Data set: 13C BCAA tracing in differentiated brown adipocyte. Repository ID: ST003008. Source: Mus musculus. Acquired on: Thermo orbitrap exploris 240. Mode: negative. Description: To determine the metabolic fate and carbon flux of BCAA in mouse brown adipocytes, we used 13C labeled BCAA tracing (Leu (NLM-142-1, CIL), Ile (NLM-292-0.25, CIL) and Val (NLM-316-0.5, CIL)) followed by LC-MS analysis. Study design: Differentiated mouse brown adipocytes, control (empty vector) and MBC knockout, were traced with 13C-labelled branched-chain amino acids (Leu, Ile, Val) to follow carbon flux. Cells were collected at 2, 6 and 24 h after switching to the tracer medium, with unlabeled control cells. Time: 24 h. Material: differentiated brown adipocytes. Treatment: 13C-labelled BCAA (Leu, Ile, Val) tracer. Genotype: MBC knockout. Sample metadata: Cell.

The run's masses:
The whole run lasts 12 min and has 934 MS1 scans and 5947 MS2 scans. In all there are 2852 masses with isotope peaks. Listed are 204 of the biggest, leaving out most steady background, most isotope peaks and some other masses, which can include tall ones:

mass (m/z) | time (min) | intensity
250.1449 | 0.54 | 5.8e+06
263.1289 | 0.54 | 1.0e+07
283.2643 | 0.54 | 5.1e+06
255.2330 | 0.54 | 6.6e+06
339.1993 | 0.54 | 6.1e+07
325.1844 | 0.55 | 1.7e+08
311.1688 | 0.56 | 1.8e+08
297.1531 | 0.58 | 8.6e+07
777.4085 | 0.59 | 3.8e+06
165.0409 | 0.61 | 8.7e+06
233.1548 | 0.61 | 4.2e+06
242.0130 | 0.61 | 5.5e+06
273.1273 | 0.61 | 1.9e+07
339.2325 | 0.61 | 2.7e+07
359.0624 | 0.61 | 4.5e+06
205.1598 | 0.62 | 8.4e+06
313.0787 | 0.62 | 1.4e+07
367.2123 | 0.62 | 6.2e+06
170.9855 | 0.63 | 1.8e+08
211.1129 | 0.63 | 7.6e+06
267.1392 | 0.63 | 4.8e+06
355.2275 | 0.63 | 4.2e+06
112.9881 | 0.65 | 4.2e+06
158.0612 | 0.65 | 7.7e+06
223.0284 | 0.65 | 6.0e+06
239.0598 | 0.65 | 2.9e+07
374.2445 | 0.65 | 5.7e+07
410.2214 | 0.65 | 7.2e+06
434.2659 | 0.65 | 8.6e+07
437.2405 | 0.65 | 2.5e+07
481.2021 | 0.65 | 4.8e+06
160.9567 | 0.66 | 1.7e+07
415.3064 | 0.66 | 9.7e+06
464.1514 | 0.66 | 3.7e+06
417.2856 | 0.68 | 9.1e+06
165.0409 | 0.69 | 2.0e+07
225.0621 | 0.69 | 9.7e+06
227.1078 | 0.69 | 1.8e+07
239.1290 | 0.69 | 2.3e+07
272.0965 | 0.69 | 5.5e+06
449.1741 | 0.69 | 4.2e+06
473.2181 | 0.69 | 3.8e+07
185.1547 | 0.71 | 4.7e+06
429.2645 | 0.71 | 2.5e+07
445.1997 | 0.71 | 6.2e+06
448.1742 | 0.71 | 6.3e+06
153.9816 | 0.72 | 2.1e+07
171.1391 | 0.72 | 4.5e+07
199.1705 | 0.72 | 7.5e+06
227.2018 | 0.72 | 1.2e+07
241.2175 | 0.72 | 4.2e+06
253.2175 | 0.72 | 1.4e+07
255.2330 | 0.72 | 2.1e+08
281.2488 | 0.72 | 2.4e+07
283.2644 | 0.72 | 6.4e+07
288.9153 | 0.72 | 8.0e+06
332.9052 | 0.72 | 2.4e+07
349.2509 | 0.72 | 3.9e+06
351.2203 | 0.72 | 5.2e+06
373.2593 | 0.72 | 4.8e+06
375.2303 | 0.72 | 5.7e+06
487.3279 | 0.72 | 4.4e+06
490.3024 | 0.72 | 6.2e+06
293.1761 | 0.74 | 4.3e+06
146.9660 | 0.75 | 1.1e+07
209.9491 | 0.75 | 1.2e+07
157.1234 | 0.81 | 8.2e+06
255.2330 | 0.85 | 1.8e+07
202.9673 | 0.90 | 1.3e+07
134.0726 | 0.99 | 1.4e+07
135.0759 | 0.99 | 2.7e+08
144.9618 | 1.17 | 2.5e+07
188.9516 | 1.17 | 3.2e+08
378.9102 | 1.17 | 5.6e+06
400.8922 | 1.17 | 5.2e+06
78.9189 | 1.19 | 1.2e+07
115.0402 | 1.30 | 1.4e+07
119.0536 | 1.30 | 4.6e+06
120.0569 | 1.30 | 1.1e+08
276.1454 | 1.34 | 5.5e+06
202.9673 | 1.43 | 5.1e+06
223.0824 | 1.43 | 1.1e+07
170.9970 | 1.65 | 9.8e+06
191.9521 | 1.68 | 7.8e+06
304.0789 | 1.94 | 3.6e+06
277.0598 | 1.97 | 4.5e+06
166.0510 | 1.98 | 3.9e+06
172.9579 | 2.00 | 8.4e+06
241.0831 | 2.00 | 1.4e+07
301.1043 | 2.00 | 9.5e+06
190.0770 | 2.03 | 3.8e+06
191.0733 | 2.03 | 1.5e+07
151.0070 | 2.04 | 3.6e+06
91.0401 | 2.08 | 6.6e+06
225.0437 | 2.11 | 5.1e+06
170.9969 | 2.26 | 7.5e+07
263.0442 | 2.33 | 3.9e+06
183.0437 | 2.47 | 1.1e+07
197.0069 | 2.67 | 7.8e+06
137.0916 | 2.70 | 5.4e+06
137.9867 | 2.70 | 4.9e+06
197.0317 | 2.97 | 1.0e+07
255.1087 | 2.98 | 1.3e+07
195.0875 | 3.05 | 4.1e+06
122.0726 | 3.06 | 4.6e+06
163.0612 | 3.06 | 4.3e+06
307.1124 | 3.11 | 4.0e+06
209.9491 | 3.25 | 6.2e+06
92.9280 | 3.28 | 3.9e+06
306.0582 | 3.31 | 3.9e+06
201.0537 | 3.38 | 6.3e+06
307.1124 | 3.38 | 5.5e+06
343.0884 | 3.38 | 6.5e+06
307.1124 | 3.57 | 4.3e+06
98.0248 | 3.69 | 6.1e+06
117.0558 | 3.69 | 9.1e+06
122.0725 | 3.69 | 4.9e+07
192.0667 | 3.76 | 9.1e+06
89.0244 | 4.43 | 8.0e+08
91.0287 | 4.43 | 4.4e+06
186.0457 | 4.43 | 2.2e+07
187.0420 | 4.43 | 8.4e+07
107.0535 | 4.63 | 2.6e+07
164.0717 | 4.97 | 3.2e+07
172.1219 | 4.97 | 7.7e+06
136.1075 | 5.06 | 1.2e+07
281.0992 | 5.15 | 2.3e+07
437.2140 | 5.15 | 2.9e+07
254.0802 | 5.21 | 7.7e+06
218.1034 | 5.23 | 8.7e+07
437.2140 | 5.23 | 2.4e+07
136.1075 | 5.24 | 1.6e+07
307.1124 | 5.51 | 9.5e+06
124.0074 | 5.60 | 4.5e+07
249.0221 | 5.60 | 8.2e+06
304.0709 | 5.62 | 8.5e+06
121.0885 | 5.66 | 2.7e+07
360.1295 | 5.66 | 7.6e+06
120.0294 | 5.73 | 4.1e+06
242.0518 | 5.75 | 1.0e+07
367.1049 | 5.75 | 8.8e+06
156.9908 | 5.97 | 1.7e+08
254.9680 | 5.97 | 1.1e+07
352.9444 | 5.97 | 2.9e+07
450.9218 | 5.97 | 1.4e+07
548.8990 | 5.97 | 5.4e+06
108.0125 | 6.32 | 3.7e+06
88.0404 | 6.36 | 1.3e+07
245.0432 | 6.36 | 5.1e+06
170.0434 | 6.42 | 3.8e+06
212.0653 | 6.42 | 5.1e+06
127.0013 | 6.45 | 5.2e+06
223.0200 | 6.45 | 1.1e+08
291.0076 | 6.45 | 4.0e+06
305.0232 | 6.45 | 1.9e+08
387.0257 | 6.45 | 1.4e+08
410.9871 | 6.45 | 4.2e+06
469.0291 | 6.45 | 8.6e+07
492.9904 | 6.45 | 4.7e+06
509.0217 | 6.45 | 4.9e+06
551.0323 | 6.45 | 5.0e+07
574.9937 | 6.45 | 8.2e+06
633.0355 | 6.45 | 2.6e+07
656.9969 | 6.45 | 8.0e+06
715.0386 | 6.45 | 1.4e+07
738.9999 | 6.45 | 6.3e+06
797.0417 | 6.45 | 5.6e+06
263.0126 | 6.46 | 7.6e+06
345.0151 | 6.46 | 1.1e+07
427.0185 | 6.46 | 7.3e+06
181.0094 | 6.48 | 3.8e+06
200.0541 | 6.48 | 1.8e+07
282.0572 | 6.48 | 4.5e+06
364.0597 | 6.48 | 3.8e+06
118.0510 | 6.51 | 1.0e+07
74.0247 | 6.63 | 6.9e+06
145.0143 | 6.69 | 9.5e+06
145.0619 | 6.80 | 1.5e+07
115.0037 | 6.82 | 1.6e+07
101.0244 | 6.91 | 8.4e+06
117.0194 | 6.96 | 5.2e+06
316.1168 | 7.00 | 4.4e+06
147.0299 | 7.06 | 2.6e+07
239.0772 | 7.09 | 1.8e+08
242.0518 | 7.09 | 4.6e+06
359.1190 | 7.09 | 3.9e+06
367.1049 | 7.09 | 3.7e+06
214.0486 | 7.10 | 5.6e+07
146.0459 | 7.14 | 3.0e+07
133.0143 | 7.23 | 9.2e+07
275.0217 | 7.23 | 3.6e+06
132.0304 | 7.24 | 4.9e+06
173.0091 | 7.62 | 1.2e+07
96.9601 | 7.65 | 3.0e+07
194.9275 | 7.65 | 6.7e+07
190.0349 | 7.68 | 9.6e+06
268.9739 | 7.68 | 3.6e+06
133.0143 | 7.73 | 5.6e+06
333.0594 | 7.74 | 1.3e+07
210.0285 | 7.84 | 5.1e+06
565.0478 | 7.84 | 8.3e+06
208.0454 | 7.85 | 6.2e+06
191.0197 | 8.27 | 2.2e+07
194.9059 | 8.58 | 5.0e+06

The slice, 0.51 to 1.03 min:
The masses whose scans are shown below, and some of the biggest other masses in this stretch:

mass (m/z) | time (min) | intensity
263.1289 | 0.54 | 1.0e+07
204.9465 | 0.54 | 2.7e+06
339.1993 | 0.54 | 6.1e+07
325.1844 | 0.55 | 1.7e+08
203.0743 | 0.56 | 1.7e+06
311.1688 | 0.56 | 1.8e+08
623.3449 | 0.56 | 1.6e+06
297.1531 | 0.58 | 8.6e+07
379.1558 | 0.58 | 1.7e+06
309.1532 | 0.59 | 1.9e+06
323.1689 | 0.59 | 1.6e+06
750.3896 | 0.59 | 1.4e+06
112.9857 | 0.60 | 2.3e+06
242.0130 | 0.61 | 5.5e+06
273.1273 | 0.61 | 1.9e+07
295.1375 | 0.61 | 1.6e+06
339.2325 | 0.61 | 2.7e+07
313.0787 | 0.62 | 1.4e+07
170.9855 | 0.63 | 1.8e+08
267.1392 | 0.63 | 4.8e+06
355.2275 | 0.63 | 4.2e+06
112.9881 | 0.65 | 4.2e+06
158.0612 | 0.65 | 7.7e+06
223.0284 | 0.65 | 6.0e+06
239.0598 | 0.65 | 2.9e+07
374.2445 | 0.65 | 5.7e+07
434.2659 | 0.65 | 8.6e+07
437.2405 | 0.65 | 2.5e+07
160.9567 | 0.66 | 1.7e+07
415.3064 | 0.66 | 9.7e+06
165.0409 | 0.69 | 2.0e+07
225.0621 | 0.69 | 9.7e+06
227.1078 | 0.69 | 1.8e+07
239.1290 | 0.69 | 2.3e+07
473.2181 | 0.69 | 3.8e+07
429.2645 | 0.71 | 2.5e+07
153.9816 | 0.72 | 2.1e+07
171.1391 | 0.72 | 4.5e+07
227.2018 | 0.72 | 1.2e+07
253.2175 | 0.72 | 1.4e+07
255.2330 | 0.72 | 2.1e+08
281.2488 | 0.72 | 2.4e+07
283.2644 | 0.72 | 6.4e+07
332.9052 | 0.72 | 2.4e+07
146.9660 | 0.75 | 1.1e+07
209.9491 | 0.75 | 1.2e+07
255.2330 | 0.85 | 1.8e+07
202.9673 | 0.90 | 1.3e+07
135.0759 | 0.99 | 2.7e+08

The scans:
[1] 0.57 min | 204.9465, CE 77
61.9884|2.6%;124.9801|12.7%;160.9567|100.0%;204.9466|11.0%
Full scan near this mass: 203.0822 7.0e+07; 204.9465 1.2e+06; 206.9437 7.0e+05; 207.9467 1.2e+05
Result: Composition C7H3Cl2O3-; not identified further. (p = 1.00). Likely class: Benzene and substituted derivatives.
Annotated peaks: 160.9567: C6H3Cl2O- (CO2 lost); 204.9466: precursor

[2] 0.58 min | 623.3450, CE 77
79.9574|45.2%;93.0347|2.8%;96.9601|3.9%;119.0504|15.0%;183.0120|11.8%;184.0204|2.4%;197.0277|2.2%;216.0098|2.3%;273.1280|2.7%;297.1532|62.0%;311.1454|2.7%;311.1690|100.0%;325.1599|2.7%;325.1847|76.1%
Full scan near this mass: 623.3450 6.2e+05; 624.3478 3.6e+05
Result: Composition C34H55O6S2-; not identified further. (p = 0.98). Likely class: Benzene and substituted derivatives. Another ion of the same compound would help confirm this.
Annotated peaks: 119.0504: C8H7O-; 183.0120: C8H7O3S-; 297.1532: C16H25O3S-; 311.1690: C17H27O3S-; 325.1847: C18H29O3S-

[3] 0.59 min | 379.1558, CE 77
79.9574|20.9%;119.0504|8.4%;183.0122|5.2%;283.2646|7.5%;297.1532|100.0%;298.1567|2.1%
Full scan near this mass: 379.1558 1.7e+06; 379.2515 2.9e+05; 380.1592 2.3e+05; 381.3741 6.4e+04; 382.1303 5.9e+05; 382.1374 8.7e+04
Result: Likely formula C17H28O3S ([M-H+HCOONa]-, ion C18H28NaO5S-). (p = 0.91). Likely class: Benzene and substituted derivatives. Another ion of the same compound would help confirm this.
Annotated peaks: 119.0504: C8H7O-; 183.0122: C8H7O3S-; 297.1532: C16H25O3S- (C2H3NaO2 lost)

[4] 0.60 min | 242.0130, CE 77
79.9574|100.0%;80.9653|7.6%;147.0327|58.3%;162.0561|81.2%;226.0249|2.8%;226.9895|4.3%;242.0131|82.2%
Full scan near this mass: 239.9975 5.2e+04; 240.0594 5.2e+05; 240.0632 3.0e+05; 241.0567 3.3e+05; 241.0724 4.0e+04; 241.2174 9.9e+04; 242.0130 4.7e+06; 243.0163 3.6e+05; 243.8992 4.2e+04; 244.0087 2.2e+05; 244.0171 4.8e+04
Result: Likely formula C9H9NO5S ([M-H]-, ion C9H8NO5S-). (p = 1.00).
Annotated peaks: 80.9653: HO3S-; 147.0327: C8H5NO2-•; 162.0561: C9H8NO2- (SO3 lost); 242.0131: precursor
Structure candidates for C9H9NO5S [M-H]-, most likely first: (6-methoxy-1H-indol-5-yl) hydrogen sulfate, COc1cc2[nH]ccc2cc1OS(=O)(=O)O, p=19%; COc1cc2cc[nH]c2cc1OS(=O)(=O)O (in silico), p=5%; COc1ccc2[nH]cc(OS(=O)(=O)O)c2c1 (in silico), p=3%; other, p=73%

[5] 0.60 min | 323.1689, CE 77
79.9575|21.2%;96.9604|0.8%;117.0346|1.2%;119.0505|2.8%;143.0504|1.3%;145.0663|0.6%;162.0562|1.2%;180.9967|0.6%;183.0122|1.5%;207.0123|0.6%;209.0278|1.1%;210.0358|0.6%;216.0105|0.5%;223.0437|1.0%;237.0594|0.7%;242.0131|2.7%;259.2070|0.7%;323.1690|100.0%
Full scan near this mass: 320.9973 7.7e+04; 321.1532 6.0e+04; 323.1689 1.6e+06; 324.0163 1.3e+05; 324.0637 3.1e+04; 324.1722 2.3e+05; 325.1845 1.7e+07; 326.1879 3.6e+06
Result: Likely formula C18H28O3S ([M-H]-, ion C18H27O3S-). (p = 0.96).
Annotated peaks: 117.0346: C8H5O-; 119.0505: C8H7O-; 143.0504: C10H7O-; 183.0122: C8H7O3S-; 209.0278: C10H9O3S-; 223.0437: C11H11O3S-; 323.1690: precursor

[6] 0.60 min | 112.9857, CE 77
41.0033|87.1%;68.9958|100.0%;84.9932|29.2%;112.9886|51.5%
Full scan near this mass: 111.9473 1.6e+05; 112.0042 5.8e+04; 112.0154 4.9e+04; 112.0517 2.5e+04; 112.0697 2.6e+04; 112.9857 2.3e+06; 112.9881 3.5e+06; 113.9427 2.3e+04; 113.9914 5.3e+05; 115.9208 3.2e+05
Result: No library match. No formula scored well. Neutral losses: CO2 to 68.9958. By mass alone: 41.0033 C2HO-.

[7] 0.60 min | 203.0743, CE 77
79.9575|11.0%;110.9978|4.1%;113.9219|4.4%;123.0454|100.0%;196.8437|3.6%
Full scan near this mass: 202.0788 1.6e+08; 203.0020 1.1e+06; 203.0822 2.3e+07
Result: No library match. Tentative formulas, best first: C9H15O3S-, score 0.25. The spectrum may be mixed.

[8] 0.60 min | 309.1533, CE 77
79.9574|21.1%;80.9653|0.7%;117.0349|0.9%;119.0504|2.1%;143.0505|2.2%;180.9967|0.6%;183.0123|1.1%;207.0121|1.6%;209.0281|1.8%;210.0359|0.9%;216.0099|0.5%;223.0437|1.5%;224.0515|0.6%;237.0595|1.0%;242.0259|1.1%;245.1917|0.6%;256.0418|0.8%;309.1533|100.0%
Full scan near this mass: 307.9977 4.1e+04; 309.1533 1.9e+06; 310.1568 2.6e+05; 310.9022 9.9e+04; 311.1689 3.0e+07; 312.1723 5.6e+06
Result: Best formula C17H26O3S as [M-H]-; not identified further.
Annotated peaks: 117.0349: C8H5O-; 119.0504: C8H7O-; 143.0505: C10H7O-; 183.0123: C8H7O3S-; 209.0281: C10H9O3S-; 223.0437: C11H11O3S- (C6H14 lost); 237.0595: C12H13O3S- (C5H12 lost); 309.1533: precursor

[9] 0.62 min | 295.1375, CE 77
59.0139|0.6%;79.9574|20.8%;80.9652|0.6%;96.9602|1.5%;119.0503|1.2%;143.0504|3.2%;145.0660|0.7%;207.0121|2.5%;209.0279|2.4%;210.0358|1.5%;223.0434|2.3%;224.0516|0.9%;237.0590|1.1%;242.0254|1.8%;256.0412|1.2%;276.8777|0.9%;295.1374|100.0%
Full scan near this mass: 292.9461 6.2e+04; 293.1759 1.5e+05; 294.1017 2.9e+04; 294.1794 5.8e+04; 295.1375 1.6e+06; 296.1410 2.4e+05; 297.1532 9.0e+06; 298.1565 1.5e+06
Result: Likely formula C16H24O3S ([M-H]-, ion C16H23O3S-). (p = 0.99). Likely class: Tetralins.
Annotated peaks: 119.0503: C8H7O-; 143.0504: C10H7O-; 209.0279: C10H9O3S- (C6H14 lost); 223.0434: C11H11O3S- (C5H12 lost); 237.0590: C12H13O3S- (C4H10 lost); 295.1374: precursor

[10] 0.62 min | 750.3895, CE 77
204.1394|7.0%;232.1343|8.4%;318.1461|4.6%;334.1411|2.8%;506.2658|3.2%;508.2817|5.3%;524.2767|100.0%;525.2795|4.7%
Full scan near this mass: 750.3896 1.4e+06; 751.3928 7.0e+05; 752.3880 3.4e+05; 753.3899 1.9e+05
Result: Tentative composition C42H57ClN3O7-. (p = 0.50).
Annotated peaks: 204.1394: C13H18NO-; 232.1343: C14H18NO2-; 318.1461: C16H20N3O4-; 508.2817: C29H38N3O5-; 524.2767: C29H38N3O6-

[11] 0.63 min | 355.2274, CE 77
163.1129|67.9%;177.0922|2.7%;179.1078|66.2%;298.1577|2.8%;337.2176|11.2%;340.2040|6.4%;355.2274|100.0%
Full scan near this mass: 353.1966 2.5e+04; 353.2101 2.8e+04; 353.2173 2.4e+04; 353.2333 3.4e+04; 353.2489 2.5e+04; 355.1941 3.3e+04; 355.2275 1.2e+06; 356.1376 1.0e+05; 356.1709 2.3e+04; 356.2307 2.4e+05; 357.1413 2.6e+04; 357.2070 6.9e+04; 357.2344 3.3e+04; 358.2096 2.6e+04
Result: Likely formula C23H32O3 ([M-H]-, ion C23H31O3-). (p = 0.98). Likely class: Benzene and substituted derivatives.
Annotated peaks: 163.1129: C11H15O-; 179.1078: C11H15O2-; 337.2176: C23H29O2- (H2O lost); 355.2274: precursor
Structure candidates for C23H32O3 [M-H]-, most likely first: Cc1cc(Cc2cc(C)cc(C(C)(C)CO)c2O)c(O)c(C(C)(C)C)c1 (in silico), p=7%; Cc1cc(Cc2cc(CO)cc(C(C)(C)C)c2O)c(O)c(C(C)(C)C)c1 (in silico), p=6%; other, p=87%

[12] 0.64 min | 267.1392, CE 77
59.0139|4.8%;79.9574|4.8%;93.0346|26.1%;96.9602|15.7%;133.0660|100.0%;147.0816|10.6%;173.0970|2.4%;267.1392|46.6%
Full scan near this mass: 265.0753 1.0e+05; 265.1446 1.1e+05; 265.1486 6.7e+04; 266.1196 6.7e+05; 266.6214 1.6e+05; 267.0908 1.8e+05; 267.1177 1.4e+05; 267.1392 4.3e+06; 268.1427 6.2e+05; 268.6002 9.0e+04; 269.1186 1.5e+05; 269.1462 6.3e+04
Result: Composition C18H19O2-; not identified further. (p = 0.99).
Annotated peaks: 59.0139: C2H3O2-; 93.0346: C6H5O-; 133.0660: C9H9O-; 147.0816: C10H11O-; 267.1392: precursor

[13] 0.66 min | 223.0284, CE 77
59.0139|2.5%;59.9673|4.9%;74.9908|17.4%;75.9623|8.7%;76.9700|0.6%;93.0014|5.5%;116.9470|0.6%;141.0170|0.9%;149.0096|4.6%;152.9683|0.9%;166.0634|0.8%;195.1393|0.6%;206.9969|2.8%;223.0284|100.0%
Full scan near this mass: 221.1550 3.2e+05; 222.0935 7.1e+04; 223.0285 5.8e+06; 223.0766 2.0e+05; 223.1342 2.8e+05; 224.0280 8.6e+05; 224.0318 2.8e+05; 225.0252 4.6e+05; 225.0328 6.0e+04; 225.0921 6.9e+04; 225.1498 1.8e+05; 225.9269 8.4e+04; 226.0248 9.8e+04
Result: Level 4: C7H11O6S-.
Annotated peaks: 59.0139: C2H3O2-; 74.9908: C2H3OS-; 93.0014: C2H5O2S-; 149.0096: C4H5O6- (C3H6S lost); 206.9969: C6H7O6S- (CH4 lost); 223.0284: precursor

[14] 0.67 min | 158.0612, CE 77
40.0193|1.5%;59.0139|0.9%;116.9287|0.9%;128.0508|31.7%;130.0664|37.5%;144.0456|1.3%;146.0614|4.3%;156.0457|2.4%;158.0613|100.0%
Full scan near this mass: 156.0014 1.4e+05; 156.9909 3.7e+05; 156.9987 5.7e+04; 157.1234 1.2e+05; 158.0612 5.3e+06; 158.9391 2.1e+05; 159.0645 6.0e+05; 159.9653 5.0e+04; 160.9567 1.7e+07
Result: Putatively Indole-3-acetaldehyde (C10H9NO, [M-H]-): O=CCc1c[nH]c2ccccc12 A positional isomer or stereoisomer could give the same spectrum. Class: Organoheterocyclic compounds / Indoles and derivatives.
Annotated peaks: 128.0508: C9H6N- (CH2O lost); 130.0664: C9H8N- (CO lost); 144.0456: C9H6NO- (CH2 lost); 158.0613: precursor

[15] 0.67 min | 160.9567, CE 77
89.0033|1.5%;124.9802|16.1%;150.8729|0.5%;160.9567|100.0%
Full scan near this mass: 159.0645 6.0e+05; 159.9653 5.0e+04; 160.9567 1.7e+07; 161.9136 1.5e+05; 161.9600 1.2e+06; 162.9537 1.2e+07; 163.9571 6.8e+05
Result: Likely formula C6H4Cl2O ([M-H]-, ion C6H3Cl2O-). (p = 0.96).
Structure candidates for C6H4Cl2O [M-H]-, most likely first: 3,4-Dichlorophenol, Oc1ccc(Cl)c(Cl)c1, p=16%; 2,5-Dichlorophenol, Oc1cc(Cl)ccc1Cl, p=14%; 2,4-Dichlorophenol, Oc1ccc(Cl)cc1Cl, p=9%; 2,3-Dichlorophenol, Oc1cccc(Cl)c1Cl, p=6%; 2,6-Dichlorophenol, Oc1c(Cl)cccc1Cl, p=6%; other, p=49%

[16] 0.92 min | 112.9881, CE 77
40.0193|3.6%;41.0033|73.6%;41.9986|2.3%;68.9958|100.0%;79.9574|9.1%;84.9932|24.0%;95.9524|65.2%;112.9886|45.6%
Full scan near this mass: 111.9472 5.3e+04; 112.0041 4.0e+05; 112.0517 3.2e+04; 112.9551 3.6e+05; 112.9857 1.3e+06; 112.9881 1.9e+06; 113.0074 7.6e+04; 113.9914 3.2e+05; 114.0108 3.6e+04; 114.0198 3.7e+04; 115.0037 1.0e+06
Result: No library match. No formula scored well. Neutral losses: CO to 84.9932. By mass alone: 41.0033 C2HO-.

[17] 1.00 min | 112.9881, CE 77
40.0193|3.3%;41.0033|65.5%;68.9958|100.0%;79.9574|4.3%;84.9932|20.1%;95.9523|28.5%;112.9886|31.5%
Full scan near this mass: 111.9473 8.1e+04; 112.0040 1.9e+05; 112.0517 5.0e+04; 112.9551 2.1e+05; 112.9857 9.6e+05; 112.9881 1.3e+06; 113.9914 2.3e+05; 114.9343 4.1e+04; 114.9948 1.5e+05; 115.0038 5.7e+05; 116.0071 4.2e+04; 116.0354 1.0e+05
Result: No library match. No formula scored well. Neutral losses: CO to 84.9932. By mass alone: 41.0033 C2HO-.

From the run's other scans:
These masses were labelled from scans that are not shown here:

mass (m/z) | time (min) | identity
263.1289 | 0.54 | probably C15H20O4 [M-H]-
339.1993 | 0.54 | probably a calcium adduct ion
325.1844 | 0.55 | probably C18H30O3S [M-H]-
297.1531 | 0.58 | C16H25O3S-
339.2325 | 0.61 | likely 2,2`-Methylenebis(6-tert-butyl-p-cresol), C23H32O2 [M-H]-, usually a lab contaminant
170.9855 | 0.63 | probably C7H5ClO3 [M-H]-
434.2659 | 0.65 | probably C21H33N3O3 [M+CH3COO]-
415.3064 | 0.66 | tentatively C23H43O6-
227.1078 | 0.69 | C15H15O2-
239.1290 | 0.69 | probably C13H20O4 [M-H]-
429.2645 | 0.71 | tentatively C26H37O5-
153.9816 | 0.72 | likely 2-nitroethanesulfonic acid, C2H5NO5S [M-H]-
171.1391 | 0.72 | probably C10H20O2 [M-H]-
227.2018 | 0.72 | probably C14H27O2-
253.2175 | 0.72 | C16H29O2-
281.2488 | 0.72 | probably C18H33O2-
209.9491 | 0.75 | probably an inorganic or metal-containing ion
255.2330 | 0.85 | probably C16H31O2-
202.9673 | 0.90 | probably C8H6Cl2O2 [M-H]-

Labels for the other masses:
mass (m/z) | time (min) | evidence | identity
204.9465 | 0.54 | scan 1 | C7H3Cl2O3-
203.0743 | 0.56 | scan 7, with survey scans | probably an isotope peak of 202.0788
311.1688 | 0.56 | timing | probably [M-H]- of the molecule that gives 379.1558 (C17H28O3S)
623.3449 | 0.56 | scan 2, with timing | probably [2M-H]- of the molecule that gives 379.1558 (C17H28O3S)
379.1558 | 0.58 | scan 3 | probably C17H28O3S [M-H+HCOONa]-
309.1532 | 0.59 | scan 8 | probably C17H26O3S [M-H]-
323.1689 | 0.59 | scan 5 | probably C18H28O3S [M-H]-
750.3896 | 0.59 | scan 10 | tentatively C42H57ClN3O7-
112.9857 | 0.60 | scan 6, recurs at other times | unknown (perhaps background, or a peak's tail)
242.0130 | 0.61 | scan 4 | probably C9H9NO5S [M-H]-
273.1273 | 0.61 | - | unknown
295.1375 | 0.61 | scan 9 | probably C16H24O3S [M-H]-
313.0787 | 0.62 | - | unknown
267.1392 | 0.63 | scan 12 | C18H19O2-
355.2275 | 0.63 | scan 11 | probably C23H32O3 [M-H]-
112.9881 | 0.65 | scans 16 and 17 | unknown
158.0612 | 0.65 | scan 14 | putatively Indole-3-acetaldehyde, C10H9NO [M-H]-
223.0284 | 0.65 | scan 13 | C7H11O6S-
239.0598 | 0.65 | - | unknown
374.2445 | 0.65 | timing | probably [M-H]- of the molecule that gives 434.2659 (C21H33N3O3)
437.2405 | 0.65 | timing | probably [M+NO3]- of the molecule that gives 434.2659 (C21H33N3O3)
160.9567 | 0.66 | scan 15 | probably C6H4Cl2O [M-H]-
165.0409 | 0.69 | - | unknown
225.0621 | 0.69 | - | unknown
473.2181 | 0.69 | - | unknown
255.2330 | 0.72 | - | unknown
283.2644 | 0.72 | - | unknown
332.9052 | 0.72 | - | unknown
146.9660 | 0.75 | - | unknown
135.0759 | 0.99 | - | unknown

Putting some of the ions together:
- At 0.58 min, 3 masses probably come from one molecule, C17H28O3S: 379.1558 [M-H+HCOONa]-, 311.1688 [M-H]- and 623.3449 [2M-H]-.
- At 0.65 min, 3 masses probably come from one molecule, C21H33N3O3: 434.2659 [M+CH3COO]-, 374.2445 [M-H]- and 437.2405 [M+NO3]-.